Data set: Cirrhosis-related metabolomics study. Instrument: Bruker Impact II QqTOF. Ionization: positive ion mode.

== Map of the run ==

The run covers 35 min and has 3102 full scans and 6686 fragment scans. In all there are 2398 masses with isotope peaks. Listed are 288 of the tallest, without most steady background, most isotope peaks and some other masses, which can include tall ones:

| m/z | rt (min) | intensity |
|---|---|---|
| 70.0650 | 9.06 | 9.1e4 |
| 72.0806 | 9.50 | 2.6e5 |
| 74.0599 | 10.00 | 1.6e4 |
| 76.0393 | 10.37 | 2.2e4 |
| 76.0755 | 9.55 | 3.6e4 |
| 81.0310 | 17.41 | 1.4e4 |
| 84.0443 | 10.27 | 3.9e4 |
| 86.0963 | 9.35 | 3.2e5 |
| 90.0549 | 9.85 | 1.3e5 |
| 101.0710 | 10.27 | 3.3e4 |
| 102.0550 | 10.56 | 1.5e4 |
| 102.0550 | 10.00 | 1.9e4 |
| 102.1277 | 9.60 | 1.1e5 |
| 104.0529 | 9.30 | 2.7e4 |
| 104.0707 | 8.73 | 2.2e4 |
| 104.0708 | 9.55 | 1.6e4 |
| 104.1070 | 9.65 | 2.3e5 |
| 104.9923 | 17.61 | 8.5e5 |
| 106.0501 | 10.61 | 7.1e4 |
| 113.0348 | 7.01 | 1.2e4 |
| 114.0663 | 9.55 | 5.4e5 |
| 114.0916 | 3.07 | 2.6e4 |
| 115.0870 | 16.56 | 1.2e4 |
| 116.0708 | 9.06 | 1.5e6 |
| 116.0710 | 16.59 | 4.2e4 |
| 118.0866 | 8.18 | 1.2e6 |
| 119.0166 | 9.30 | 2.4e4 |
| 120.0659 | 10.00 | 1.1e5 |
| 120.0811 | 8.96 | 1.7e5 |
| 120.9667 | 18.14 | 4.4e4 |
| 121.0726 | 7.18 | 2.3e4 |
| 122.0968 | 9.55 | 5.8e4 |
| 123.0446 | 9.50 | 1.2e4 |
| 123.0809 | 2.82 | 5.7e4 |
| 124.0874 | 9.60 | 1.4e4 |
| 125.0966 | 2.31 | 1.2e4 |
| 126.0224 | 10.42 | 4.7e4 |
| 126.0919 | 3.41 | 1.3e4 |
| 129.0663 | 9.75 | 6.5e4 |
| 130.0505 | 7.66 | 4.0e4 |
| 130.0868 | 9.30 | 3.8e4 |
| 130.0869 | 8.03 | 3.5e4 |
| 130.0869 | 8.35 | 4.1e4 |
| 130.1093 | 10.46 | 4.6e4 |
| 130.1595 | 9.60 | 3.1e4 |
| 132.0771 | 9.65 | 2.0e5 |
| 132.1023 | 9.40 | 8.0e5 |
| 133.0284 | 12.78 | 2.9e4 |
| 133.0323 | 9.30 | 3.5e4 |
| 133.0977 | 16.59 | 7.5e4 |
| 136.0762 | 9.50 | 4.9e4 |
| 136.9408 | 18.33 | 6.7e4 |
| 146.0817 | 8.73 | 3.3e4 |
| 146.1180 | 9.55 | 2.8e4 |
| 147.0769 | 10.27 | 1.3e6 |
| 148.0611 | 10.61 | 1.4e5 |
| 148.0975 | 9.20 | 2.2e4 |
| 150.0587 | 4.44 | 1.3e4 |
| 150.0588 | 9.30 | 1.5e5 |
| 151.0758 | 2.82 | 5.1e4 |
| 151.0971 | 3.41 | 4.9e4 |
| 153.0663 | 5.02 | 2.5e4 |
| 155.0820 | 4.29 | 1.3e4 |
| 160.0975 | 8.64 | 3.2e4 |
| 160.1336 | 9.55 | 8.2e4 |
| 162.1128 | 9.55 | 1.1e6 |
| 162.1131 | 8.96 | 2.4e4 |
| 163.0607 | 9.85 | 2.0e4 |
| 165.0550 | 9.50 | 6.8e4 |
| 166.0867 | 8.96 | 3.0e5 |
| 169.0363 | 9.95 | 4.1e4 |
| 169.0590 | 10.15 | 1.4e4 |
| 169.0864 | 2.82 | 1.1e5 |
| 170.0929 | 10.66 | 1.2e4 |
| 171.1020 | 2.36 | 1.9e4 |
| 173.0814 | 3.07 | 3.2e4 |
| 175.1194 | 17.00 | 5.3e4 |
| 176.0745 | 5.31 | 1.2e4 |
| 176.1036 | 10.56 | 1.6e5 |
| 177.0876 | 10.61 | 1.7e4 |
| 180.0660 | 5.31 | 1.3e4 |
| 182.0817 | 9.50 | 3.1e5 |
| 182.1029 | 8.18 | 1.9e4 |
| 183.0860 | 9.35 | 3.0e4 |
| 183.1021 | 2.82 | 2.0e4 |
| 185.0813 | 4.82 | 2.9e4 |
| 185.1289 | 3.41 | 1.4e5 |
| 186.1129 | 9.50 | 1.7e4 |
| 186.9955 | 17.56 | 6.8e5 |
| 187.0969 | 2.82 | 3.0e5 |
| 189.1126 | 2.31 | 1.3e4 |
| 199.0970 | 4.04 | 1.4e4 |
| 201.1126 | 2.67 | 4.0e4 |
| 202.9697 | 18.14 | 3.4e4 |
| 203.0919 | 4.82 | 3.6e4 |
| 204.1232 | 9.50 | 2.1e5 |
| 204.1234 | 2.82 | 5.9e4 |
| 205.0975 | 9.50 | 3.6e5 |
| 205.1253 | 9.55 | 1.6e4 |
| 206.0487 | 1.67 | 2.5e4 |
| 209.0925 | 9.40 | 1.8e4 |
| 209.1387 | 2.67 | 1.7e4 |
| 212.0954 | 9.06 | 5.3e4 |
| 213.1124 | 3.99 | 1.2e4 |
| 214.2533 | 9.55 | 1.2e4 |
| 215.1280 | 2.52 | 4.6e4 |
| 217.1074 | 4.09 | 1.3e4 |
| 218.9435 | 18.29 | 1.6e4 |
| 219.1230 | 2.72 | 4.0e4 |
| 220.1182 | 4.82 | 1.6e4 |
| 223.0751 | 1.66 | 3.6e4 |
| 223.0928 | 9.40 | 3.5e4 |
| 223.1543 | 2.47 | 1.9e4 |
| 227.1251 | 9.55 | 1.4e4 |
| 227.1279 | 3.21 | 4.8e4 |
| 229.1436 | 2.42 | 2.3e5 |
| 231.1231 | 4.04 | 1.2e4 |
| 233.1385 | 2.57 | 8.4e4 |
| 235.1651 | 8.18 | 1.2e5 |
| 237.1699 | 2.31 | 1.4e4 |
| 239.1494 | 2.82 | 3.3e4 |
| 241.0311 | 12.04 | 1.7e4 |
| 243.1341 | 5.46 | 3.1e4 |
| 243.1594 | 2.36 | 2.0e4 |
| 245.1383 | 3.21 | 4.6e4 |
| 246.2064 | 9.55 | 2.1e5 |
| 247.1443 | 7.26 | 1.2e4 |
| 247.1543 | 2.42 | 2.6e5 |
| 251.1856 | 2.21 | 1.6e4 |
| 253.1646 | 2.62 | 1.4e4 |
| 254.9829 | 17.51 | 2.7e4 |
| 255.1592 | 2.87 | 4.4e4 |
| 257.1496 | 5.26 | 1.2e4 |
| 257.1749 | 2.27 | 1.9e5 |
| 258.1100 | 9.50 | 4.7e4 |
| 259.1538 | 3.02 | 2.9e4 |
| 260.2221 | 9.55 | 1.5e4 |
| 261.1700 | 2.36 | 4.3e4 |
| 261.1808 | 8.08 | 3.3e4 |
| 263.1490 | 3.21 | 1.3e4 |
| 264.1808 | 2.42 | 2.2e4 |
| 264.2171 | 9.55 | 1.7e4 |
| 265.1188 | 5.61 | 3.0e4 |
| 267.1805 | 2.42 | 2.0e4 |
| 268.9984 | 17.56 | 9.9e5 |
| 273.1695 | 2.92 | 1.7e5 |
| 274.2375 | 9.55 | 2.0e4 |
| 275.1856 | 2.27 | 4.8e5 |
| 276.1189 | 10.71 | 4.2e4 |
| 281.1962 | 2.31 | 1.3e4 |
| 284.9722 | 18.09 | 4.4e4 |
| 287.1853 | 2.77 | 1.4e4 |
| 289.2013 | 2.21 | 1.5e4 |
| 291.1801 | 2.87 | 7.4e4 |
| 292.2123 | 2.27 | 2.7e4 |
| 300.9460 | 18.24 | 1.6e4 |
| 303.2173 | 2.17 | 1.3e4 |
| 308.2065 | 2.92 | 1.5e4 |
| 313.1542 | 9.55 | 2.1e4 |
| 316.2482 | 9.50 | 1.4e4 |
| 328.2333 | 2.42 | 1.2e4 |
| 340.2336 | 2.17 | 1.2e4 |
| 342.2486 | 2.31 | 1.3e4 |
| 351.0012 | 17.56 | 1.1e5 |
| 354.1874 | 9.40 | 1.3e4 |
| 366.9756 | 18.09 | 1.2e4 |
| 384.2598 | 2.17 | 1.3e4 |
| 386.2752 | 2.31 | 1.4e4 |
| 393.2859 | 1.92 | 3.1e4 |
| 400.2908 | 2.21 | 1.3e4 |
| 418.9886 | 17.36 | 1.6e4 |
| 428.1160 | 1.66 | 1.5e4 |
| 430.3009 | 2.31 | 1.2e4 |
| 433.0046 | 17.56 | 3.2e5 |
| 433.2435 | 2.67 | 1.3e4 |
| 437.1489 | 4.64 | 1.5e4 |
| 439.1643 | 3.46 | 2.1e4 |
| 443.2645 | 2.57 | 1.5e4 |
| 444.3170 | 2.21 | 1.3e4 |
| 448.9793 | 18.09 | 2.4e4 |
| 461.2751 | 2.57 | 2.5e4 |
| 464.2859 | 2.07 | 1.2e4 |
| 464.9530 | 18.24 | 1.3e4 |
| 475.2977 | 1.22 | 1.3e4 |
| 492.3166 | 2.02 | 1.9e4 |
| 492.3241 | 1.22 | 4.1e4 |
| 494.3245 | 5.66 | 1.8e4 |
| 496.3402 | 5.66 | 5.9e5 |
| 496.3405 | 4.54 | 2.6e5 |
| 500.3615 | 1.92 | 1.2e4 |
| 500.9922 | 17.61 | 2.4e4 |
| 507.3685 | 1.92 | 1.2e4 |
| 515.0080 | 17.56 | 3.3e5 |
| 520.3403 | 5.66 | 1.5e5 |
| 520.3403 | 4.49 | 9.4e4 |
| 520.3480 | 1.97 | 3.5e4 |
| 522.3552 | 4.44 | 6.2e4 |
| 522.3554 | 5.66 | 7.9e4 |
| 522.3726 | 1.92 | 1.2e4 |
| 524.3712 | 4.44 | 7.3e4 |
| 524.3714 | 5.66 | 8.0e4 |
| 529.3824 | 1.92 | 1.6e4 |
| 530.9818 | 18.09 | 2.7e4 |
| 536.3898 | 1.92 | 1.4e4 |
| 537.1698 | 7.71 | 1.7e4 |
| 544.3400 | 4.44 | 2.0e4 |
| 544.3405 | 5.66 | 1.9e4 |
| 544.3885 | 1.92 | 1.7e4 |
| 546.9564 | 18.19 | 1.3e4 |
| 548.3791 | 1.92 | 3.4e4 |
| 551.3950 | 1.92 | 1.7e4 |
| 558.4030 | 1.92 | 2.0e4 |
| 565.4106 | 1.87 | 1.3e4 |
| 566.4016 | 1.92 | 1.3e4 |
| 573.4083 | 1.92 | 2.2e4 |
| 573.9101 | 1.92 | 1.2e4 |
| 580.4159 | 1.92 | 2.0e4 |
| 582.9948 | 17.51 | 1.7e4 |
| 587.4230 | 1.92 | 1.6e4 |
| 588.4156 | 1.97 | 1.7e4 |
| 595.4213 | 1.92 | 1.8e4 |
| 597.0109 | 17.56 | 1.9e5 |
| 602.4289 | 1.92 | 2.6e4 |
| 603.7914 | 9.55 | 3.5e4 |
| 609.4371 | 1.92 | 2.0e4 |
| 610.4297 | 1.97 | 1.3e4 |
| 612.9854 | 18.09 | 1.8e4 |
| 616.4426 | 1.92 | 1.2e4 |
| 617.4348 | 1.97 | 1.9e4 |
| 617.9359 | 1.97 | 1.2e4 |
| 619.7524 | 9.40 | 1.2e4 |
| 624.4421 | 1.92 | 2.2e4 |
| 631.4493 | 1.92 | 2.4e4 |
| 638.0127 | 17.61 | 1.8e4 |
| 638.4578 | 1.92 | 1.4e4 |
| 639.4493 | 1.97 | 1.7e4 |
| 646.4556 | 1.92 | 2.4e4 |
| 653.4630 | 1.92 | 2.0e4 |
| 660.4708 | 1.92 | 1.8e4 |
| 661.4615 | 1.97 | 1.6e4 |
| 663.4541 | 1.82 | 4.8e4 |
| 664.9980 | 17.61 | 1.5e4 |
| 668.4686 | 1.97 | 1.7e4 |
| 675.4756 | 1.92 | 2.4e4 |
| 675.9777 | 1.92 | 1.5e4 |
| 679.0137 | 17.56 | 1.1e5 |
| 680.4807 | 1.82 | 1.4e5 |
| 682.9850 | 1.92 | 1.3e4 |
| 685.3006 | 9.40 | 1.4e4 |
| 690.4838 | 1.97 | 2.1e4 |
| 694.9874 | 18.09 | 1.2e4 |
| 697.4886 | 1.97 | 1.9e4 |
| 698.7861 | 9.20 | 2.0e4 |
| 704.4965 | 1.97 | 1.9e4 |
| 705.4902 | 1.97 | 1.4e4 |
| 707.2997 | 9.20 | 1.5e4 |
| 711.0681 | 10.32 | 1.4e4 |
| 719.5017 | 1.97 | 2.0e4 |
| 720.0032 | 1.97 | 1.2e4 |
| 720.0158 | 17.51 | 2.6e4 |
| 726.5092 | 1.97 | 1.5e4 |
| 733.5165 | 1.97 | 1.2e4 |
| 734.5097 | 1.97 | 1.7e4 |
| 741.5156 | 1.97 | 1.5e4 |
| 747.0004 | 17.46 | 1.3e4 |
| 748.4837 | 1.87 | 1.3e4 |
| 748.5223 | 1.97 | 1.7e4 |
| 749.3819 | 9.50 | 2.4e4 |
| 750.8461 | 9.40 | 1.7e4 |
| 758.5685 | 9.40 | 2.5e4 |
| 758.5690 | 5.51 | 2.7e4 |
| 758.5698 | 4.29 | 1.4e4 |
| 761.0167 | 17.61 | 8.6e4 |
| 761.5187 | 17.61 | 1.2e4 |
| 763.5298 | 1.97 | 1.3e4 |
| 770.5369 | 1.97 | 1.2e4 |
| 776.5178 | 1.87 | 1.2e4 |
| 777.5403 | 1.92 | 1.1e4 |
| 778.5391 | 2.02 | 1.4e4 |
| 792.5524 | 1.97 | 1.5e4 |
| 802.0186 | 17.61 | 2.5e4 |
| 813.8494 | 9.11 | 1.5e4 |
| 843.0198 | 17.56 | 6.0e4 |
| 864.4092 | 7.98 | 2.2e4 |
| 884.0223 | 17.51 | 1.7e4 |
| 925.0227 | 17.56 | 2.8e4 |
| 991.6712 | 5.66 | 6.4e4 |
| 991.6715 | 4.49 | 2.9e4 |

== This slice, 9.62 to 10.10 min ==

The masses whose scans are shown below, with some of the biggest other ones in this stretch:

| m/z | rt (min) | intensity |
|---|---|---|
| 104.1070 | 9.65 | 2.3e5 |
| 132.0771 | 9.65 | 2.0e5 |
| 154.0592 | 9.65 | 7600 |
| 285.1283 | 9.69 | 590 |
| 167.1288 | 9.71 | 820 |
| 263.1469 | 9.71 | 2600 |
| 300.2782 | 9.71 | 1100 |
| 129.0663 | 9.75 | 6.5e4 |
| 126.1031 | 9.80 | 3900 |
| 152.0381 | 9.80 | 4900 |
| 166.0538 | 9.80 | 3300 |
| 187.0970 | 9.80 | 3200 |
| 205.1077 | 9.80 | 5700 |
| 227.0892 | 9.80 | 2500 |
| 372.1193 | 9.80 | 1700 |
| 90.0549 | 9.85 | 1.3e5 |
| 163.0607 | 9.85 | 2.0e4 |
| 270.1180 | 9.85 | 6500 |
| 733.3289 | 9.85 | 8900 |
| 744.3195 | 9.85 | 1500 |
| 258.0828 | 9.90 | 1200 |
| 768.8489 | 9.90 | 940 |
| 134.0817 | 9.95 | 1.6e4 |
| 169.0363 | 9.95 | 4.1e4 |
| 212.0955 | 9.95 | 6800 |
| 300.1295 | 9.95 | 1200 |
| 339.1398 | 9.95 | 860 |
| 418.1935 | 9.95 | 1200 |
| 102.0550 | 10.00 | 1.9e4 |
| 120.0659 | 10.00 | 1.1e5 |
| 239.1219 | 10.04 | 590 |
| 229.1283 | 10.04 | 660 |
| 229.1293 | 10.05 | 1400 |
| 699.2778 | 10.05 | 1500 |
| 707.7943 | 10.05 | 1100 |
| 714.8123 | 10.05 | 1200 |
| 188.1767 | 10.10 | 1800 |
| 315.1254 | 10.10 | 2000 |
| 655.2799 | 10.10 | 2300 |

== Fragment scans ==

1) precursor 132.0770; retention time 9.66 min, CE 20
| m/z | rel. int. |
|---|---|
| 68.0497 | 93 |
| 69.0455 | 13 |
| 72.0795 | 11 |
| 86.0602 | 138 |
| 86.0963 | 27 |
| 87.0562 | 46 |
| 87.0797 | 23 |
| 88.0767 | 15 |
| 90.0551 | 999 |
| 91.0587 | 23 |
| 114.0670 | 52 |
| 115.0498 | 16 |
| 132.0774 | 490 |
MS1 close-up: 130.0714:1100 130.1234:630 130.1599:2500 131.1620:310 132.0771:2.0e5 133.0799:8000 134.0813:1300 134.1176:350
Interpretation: Creatine, C4H9N3O2, [M+H]+, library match (level 2). SMILES CN(CC(=O)O)C(=N)N. (Organic acids and derivatives > Carboxylic acids and derivatives).
Peak formulas, by exact mass: m/z 69.0455 C3H5N2+ (loss of CH5NO2) | m/z 87.0562 C3H7N2O+ (loss of CH3NO) | m/z 90.0551 C3H8NO2+ (loss of CH2N2) | m/z 114.0670 C4H8N3O+ (loss of H2O) | m/z 115.0498 C4H7N2O2+ (loss of NH3) | m/z 132.0774 C4H10N3O2+ precursor

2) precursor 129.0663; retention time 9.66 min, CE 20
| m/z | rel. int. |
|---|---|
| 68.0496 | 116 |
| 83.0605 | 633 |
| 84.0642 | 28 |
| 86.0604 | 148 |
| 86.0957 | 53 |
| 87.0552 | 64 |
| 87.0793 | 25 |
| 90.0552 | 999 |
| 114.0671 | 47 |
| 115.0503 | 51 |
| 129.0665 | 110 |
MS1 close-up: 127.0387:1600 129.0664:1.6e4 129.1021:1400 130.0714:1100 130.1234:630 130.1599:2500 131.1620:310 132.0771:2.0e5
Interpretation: Likely formula C5H8N2O2 ([M+H]+, ion C5H9N2O2+). Confidence 0.84. Likely class: Carboxylic acids and derivatives.
Structure candidates for C5H8N2O2 [M+H]+, most likely first: 2-Amino-4-cyanobutanoic acid, N#CCCC(N)C(=O)O: 0.07 | 3-methyl-4,5-dihydro-1H-pyrazole-5-carboxylic acid, CC1=NNC(C(=O)O)C1: 0.04 | 1,4,5,6-tetrahydropyridazine-6-carboxylic acid, O=C(O)C1CCC=NN1: 0.04 | none of these: 0.85
Peak formulas, by exact mass: m/z 68.0496 C4H6N+ (loss of CH3NO2) | m/z 83.0605 C4H7N2+ (loss of CH2O2) | m/z 86.0604 C4H8NO+ (loss of HNCO) | m/z 87.0552 C3H7N2O+ (loss of C2H2O) | m/z 90.0552 C3H8NO2+ (loss of C2HN) | m/z 115.0503 C4H7N2O2+ (loss of CH2) | m/z 129.0665 C5H9N2O2+ precursor

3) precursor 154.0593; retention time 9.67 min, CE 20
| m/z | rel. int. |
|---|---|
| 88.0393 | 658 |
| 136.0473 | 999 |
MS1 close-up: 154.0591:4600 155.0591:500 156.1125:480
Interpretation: Appears at about the same time as scan 1, and the two masses fit one molecule, C4H9N3O2, as [M+H]+ there and [M+Na]+ here. Likely Creatine, CN(CC(=O)O)C(=N)N (C4H9N3O2, [M+Na]+). Confidence 0.82. Likely class: Carboxylic acids and derivatives. This ion alone may not settle the call.
Peak formulas, by exact mass: m/z 88.0393 C3H6NO2+ (loss of CH3N2Na) | m/z 136.0473 C4H7N3NaO+ (loss of H2O)

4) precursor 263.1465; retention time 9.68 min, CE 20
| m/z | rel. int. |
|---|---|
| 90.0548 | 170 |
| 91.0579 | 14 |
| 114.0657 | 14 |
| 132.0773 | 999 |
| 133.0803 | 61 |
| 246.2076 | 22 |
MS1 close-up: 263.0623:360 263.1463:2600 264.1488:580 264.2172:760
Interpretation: Appears at about the same time as scan 1, and the two masses fit one molecule, C4H9N3O2, as [M+H]+ there and [2M+H]+ here. That would make the ion C8H19N6O4+.
Peak formulas, by exact mass: m/z 90.0548 C3H8NO2+ (loss of C5H11N5O2) | m/z 132.0773 C4H10N3O2+ (loss of C4H9N3O2)

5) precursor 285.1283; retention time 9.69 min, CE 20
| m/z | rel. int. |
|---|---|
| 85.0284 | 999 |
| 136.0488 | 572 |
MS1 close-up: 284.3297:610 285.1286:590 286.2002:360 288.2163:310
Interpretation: The ion is C8H18N6NaO4+. This ion alone may not settle the call. Confidence 0.98.
Peak formulas, by exact mass: m/z 85.0284 C4H5O2+ | m/z 136.0488 C4H7N3NaO+ (loss of C4H11N3O3)

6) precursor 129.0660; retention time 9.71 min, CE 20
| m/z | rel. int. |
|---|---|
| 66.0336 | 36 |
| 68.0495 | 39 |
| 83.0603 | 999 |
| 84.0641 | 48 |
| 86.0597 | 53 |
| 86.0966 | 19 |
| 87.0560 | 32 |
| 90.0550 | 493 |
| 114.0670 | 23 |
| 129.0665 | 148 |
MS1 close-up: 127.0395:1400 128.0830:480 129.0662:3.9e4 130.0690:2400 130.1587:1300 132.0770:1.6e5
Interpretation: Likely formula C5H8N2O2 ([M+H]+, ion C5H9N2O2+). Confidence 0.84. Likely class: Carboxylic acids and derivatives.
Structure candidates for C5H8N2O2 [M+H]+, most likely first: 2-Amino-4-cyanobutanoic acid, N#CCCC(N)C(=O)O: 0.07 | 3-methyl-4,5-dihydro-1H-pyrazole-5-carboxylic acid, CC1=NNC(C(=O)O)C1: 0.04 | 1,4,5,6-tetrahydropyridazine-6-carboxylic acid, O=C(O)C1CCC=NN1: 0.04 | none of these: 0.85
Peak formulas, by exact mass: m/z 83.0603 C4H7N2+ (loss of CH2O2) | m/z 86.0597 C4H8NO+ (loss of HNCO) | m/z 90.0550 C3H8NO2+ (loss of C2HN) | m/z 129.0665 C5H9N2O2+ precursor

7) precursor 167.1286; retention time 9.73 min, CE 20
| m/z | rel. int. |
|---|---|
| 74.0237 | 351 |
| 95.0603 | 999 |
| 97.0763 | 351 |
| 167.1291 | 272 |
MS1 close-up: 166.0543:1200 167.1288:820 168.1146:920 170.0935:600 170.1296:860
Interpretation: Ion formula probably C8H15N4+. This ion alone may not settle the call. Confidence 0.69.
Peak formulas, by exact mass: m/z 95.0603 C5H7N2+ (loss of C3H8N2) | m/z 97.0763 C5H9N2+ (loss of C3H6N2) | m/z 167.1291 C8H15N4+ precursor

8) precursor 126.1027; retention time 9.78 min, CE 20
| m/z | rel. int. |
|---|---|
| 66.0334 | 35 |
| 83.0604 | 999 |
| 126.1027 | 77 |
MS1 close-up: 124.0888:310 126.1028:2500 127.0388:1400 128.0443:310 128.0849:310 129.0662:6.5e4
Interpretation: Likely formula C6H11N3 ([M+H]+, ion C6H12N3+). Confidence 0.76.
Peak formulas, by exact mass: m/z 83.0604 C4H7N2+ (loss of C2H5N) | m/z 126.1027 C6H12N3+ precursor

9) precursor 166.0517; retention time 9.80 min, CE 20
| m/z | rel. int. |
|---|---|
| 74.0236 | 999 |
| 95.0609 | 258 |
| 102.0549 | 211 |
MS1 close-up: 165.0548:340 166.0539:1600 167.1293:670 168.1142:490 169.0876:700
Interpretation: Likely Methionine sulfoxide, C[S+]([O-])CCC(N)C(=O)O (C5H11NO3S, [M+H]+). Confidence 0.77. Likely class: Carboxylic acids and derivatives. This scan alone may not settle the call.
Structure candidates for C5H11NO3S [M+H]+, most likely first: Methionine sulfoxide, C[S+]([O-])CCC(N)C(=O)O: 0.77 | none of these: 0.23
Peak formulas, by exact mass: m/z 74.0236 C2H4NO2+ (loss of C3H8OS) | m/z 102.0549 C4H8NO2+ (loss of CH4OS)

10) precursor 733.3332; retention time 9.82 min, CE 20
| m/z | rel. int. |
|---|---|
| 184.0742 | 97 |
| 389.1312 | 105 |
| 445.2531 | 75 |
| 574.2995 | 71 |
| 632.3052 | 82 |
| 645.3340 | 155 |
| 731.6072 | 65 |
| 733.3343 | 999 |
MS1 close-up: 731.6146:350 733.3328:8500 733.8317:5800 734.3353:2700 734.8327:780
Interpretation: Reads as multiply charged ion. This ion alone may not settle the call. Confidence 0.90.

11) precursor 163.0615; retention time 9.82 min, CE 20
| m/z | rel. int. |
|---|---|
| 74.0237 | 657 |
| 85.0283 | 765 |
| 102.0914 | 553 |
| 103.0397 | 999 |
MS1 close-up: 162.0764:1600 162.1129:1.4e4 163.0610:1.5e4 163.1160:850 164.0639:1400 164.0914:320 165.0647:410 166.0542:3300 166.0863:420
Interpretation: The ion is C6H11O5+. This ion alone may not settle the call. Confidence 0.91.
Peak formulas, by exact mass: m/z 85.0283 C4H5O2+ (loss of C2H6O3) | m/z 103.0397 C4H7O3+ (loss of C2H4O2)

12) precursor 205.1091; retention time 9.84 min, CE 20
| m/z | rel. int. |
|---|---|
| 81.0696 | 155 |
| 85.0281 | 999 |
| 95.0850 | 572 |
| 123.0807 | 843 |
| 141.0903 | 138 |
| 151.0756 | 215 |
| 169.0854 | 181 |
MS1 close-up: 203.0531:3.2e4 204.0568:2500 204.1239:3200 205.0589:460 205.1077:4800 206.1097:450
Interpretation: Likely formula C9H16O5 ([M+H]+, ion C9H17O5+). This scan alone may not settle the call. Confidence 0.91.
Structure candidates for C9H16O5 [M+H]+, most likely first: 4-hydroxynonanedioic acid, O=C(O)CCCCC(O)CCC(=O)O: 0.13 | 3-hydroxynonanedioic acid, O=C(O)CCCCCC(O)CC(=O)O (in silico): 0.07 | 2-hydroxynonanedioic acid, O=C(O)CCCCCCC(O)C(=O)O: 0.06 | none of these: 0.74
Peak formulas, by exact mass: m/z 81.0696 C6H9+ (loss of C3H8O5) | m/z 85.0281 C4H5O2+ (loss of C5H12O3) | m/z 95.0850 C7H11+ (loss of C2H6O5) | m/z 123.0807 C8H11O+ | m/z 141.0903 C8H13O2+ (loss of CH2O2 + H2O) | m/z 151.0756 C9H11O2+ (loss of 3 H2O) | m/z 169.0854 C9H13O3+ (loss of 2 H2O)

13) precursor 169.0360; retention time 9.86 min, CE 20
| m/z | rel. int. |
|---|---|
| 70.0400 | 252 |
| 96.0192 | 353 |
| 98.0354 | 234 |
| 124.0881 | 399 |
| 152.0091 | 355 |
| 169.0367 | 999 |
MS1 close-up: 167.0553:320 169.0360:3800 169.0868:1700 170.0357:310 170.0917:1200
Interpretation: The ion is C5H5N4O3+. Confidence 1.00.
Peak formulas, by exact mass: m/z 96.0192 C3H2N3O+ (loss of C2H3NO2) | m/z 98.0354 C3H4N3O+ (loss of C2HNO2) | m/z 169.0367 C5H5N4O3+ precursor

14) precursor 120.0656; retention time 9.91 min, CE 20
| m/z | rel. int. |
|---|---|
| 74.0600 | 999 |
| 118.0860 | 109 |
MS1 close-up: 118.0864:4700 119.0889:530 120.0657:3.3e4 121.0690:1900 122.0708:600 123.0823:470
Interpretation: The ion is C4H10NO3+. Confidence 1.00.
Structure candidates for C4H9NO3 [M+H]+, most likely first: alpha-Methylserine, CC(N)(CO)C(=O)O: 0.10 | 2,3-dihydroxy-2-methylpropanamide, CC(O)(CO)C(N)=O: 0.06 | ethyl 2-amino-2-hydroxyacetate, CCOC(=O)C(N)O: 0.06 | O-methylserine, COCC(N)C(=O)O: 0.05 | none of these: 0.73
Peak formulas, by exact mass: m/z 74.0600 C3H8NO+ (loss of CH2O2)

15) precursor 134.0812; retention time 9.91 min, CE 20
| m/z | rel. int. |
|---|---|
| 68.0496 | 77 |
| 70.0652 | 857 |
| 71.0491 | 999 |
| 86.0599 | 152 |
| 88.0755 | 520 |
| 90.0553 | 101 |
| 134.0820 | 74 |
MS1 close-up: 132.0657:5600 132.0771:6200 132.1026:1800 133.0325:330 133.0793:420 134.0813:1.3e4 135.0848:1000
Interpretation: Likely NC(CCCO)C(=O)O (C5H11NO3, [M+H]+). Confidence 0.74. Likely class: Carboxylic acids and derivatives.
Structure candidates for C5H11NO3 [M+H]+, most likely first: NC(CCCO)C(=O)O: 0.74 | none of these: 0.26
Peak formulas, by exact mass: m/z 68.0496 C4H6N+ | m/z 70.0652 C4H8N+ (loss of CH2O2 + H2O) | m/z 71.0491 C4H7O+ (loss of CH5NO2) | m/z 86.0599 C4H8NO+ (loss of CH4O2) | m/z 88.0755 C4H10NO+ (loss of CH2O2) | m/z 90.0553 C3H8NO2+ (loss of C2H4O) | m/z 134.0820 C5H12NO3+ precursor

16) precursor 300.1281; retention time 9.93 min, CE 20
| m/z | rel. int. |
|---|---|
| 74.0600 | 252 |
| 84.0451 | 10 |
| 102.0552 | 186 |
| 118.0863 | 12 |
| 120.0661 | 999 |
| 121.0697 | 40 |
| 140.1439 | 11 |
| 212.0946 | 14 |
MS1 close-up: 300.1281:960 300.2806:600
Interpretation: Mass differences fit C6H12O6 to 120.0661. Small ions: 102.0552 C4H8NO2+, 74.0600 C3H8NO+. Formula candidates: C10H22NO9+, score 0.47; C14H22NO4S+, score 0.24.

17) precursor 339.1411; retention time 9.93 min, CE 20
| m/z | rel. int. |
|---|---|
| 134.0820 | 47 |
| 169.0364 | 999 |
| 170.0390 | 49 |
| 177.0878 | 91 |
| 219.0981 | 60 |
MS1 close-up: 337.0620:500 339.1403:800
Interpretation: Formula candidates: C13H27N2O4S2+, score 0.20.

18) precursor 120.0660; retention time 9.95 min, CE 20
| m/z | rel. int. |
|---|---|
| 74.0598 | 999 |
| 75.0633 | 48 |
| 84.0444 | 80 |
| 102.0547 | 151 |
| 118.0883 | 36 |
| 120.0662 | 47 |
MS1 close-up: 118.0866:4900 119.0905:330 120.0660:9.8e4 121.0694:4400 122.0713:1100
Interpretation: Tentatively threonine, CC(O)C(N)C(=O)O (C4H9NO3, [M+H]+). Confidence 0.64. Likely class: Carboxylic acids and derivatives.
Structure candidates for C4H9NO3 [M+H]+, most likely first: threonine, CC(O)C(N)C(=O)O: 0.64 | none of these: 0.36
Peak formulas, by exact mass: m/z 74.0598 C3H8NO+ (loss of CH2O2) | m/z 84.0444 C4H6NO+ (loss of 2 H2O) | m/z 102.0547 C4H8NO2+ (loss of H2O) | m/z 120.0662 C4H10NO3+ precursor

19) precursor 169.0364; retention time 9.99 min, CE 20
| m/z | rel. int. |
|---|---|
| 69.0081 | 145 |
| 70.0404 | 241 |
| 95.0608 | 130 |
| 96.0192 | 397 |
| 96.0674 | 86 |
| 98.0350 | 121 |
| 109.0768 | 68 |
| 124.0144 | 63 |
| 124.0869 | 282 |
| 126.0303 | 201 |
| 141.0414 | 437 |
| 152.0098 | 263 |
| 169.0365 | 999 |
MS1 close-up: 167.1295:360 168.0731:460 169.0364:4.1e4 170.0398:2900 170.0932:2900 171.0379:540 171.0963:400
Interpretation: Tentatively Uric acid, O=c1[nH]c(=O)c2[nH]c(O)nc2[nH]1 (C5H4N4O3, [M+H]+). Confidence 0.66. Likely class: Imidazopyrimidines. This scan alone may not settle the call.
Structure candidates for C5H4N4O3 [M+H]+, most likely first: Uric acid, O=c1[nH]c(=O)c2[nH]c(O)nc2[nH]1: 0.66 | 2,4-dihydro-1H-pyrazolo[4,3-d]pyrimidine-3,5,7-trione, O=c1[nH]c(=O)c2[nH][nH]c(=O)c2[nH]1: 0.06 | 5-amino-3,6-dihydro-[1,3]oxazolo[4,5-d]pyrimidine-2,7-dione, Nc1nc2[nH]c(=O)oc2c(=O)[nH]1: 0.05 | 3-hydroxy-7,9-dihydropurine-2,8-dione, O=c1[nH]c2cnc(=O)n(O)c2[nH]1: 0.04 | none of these: 0.19
Peak formulas, by exact mass: m/z 69.0081 C2HN2O+ (loss of C3H4N2O2) | m/z 96.0192 C3H2N3O+ (loss of C2H3NO2) | m/z 98.0350 C3H4N3O+ (loss of C2HNO2) | m/z 124.0144 C4H2N3O2+ (loss of CH3NO) | m/z 126.0303 C4H4N3O2+ (loss of HNCO) | m/z 141.0414 C4H5N4O2+ (loss of CO) | m/z 169.0365 C5H5N4O3+ precursor

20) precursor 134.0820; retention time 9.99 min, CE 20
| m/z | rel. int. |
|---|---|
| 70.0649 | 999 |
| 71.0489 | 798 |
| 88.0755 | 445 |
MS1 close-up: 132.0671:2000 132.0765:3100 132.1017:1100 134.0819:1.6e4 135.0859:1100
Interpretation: Likely NC(CCCO)C(=O)O (C5H11NO3, [M+H]+). Confidence 0.74. Likely class: Carboxylic acids and derivatives.
Structure candidates for C5H11NO3 [M+H]+, most likely first: NC(CCCO)C(=O)O: 0.74 | none of these: 0.26
Peak formulas, by exact mass: m/z 70.0649 C4H8N+ (loss of CH2O2 + H2O) | m/z 71.0489 C4H7O+ (loss of CH5NO2) | m/z 88.0755 C4H10NO+ (loss of CH2O2)

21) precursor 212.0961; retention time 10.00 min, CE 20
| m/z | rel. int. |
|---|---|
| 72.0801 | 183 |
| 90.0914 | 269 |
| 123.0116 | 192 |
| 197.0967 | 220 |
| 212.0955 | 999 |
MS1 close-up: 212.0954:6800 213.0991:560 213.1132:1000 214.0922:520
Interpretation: Ion formula probably C7H18NO4S+. Confidence 0.61. Likely class: Organic sulfonic acids and derivatives.
Structure candidates for C7H17NO4S [M+H]+, most likely first: C[N+](C)(CCO)CCCS(=O)(=O)[O-]: 0.45 | none of these: 0.55
Peak formulas, by exact mass: m/z 72.0801 C4H10N+ (loss of C3H8O4S) | m/z 90.0914 C4H12NO+ (loss of C3H6O3S) | m/z 123.0116 C3H7O3S+ (loss of C4H11NO) | m/z 212.0955 C7H18NO4S+ precursor

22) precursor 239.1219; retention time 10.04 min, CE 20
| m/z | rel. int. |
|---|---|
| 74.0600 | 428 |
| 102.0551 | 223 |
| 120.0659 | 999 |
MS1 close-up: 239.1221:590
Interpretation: The ion is C8H19N2O6+. Confidence 0.99. Likely class: Carboxylic acids and derivatives.
Peak formulas, by exact mass: m/z 74.0600 C3H8NO+ (loss of C5H11NO5) | m/z 102.0551 C4H8NO2+ (loss of C4H11NO4) | m/z 120.0659 C4H10NO3+ (loss of C4H9NO3)

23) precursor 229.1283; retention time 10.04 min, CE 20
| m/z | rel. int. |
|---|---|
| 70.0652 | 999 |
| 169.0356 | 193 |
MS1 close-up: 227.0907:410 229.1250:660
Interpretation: Tentatively CC1NC(=NCCCC(N)C(=O)O)N=C1O or a related isomer (C9H16N4O3, [M+H]+). Confidence 0.68. Likely class: Carboxylic acids and derivatives. This scan alone may not settle the call.
Structure candidates for C9H16N4O3 [M+H]+, most likely first: CC1NC(=NCCCC(N)C(=O)O)N=C1O: 0.41 | CC1N=C(NC(CCCN)C(=O)O)NC1=O: 0.03 | none of these: 0.56
Peak formulas, by exact mass: m/z 70.0652 C4H8N+ (loss of C5H9N3O3)

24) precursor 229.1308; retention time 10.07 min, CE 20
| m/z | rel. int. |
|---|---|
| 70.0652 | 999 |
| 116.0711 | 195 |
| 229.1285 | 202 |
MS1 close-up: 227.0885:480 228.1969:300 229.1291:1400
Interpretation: Ion formula probably C9H17N4O3+. Confidence 0.79.
Peak formulas, by exact mass: m/z 70.0652 C4H8N+ (loss of C5H9N3O3) | m/z 116.0711 C5H10NO2+ (loss of C4H7N3O) | m/z 229.1285 C9H17N4O3+ precursor

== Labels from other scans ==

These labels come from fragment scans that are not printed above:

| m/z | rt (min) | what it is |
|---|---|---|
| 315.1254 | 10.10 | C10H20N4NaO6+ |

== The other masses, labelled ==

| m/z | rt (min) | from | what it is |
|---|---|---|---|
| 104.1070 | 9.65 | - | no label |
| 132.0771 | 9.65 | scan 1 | putatively Creatine, C4H9N3O2 [M+H]+ |
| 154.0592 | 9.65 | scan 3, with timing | probably [M+Na]+ of the molecule that gives 132.0771 (putatively Creatine) |
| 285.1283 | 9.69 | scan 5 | probably C8H18N6NaO4+ |
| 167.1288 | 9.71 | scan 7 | tentatively C8H15N4+ |
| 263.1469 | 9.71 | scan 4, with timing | probably [2M+H]+ of the molecule that gives 132.0771 (putatively Creatine) |
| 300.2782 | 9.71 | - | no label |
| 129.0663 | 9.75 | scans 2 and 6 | probably C5H8N2O2 [M+H]+ |
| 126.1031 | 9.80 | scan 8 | probably C6H11N3 [M+H]+ |
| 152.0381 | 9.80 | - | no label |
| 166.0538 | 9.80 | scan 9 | likely Methionine sulfoxide, C5H11NO3S [M+H]+ |
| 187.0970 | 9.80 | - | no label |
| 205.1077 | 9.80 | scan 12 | probably C9H16O5 [M+H]+ |
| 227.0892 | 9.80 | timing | probably [M+Na]+ of the molecule that gives 205.1077 (C9H16O5) |
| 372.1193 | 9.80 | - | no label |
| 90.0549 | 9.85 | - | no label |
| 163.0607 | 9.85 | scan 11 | probably C6H11O5+ |
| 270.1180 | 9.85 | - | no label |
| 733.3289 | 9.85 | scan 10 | probably a multiply charged ion |
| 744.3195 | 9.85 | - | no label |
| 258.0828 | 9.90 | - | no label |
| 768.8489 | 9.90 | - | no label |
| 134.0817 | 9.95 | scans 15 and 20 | likely NC(CCCO)C(=O)O, C5H11NO3 [M+H]+ |
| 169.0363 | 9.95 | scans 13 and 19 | tentatively Uric acid, C5H4N4O3 [M+H]+ |
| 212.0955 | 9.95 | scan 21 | tentatively C7H18NO4S+ |
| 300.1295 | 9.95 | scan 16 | no label |
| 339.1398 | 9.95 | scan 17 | no label |
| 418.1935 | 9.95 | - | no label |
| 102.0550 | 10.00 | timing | probably [M+H-H2O]+ of the molecule that gives 120.0659 (tentatively threonine) |
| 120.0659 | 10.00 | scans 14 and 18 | tentatively threonine, C4H9NO3 [M+H]+ |
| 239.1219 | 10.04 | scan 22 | C8H19N2O6+ |
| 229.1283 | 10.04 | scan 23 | tentatively CC1NC(=NCCCC(N)C(=O)O)N=C1O or an isomer, C9H16N4O3 [M+H]+ |
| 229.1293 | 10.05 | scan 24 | tentatively C9H17N4O3+ |
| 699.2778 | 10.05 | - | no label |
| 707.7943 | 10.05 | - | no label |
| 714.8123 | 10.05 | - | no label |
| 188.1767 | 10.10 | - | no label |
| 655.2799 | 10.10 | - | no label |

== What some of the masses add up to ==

- At 9.65 min, 3 masses probably come from one molecule, putatively Creatine (C4H9N3O2): 132.0771 [M+H]+, 154.0592 [M+Na]+ and 263.1469 [2M+H]+.
- At 9.80 min, 2 masses probably come from one molecule, C9H16O5: 205.1077 [M+H]+ and 227.0892 [M+Na]+.
- At 10.00 min, 2 masses probably come from one molecule, tentatively threonine (C4H9NO3): 120.0659 [M+H]+ and 102.0550 [M+H-H2O]+.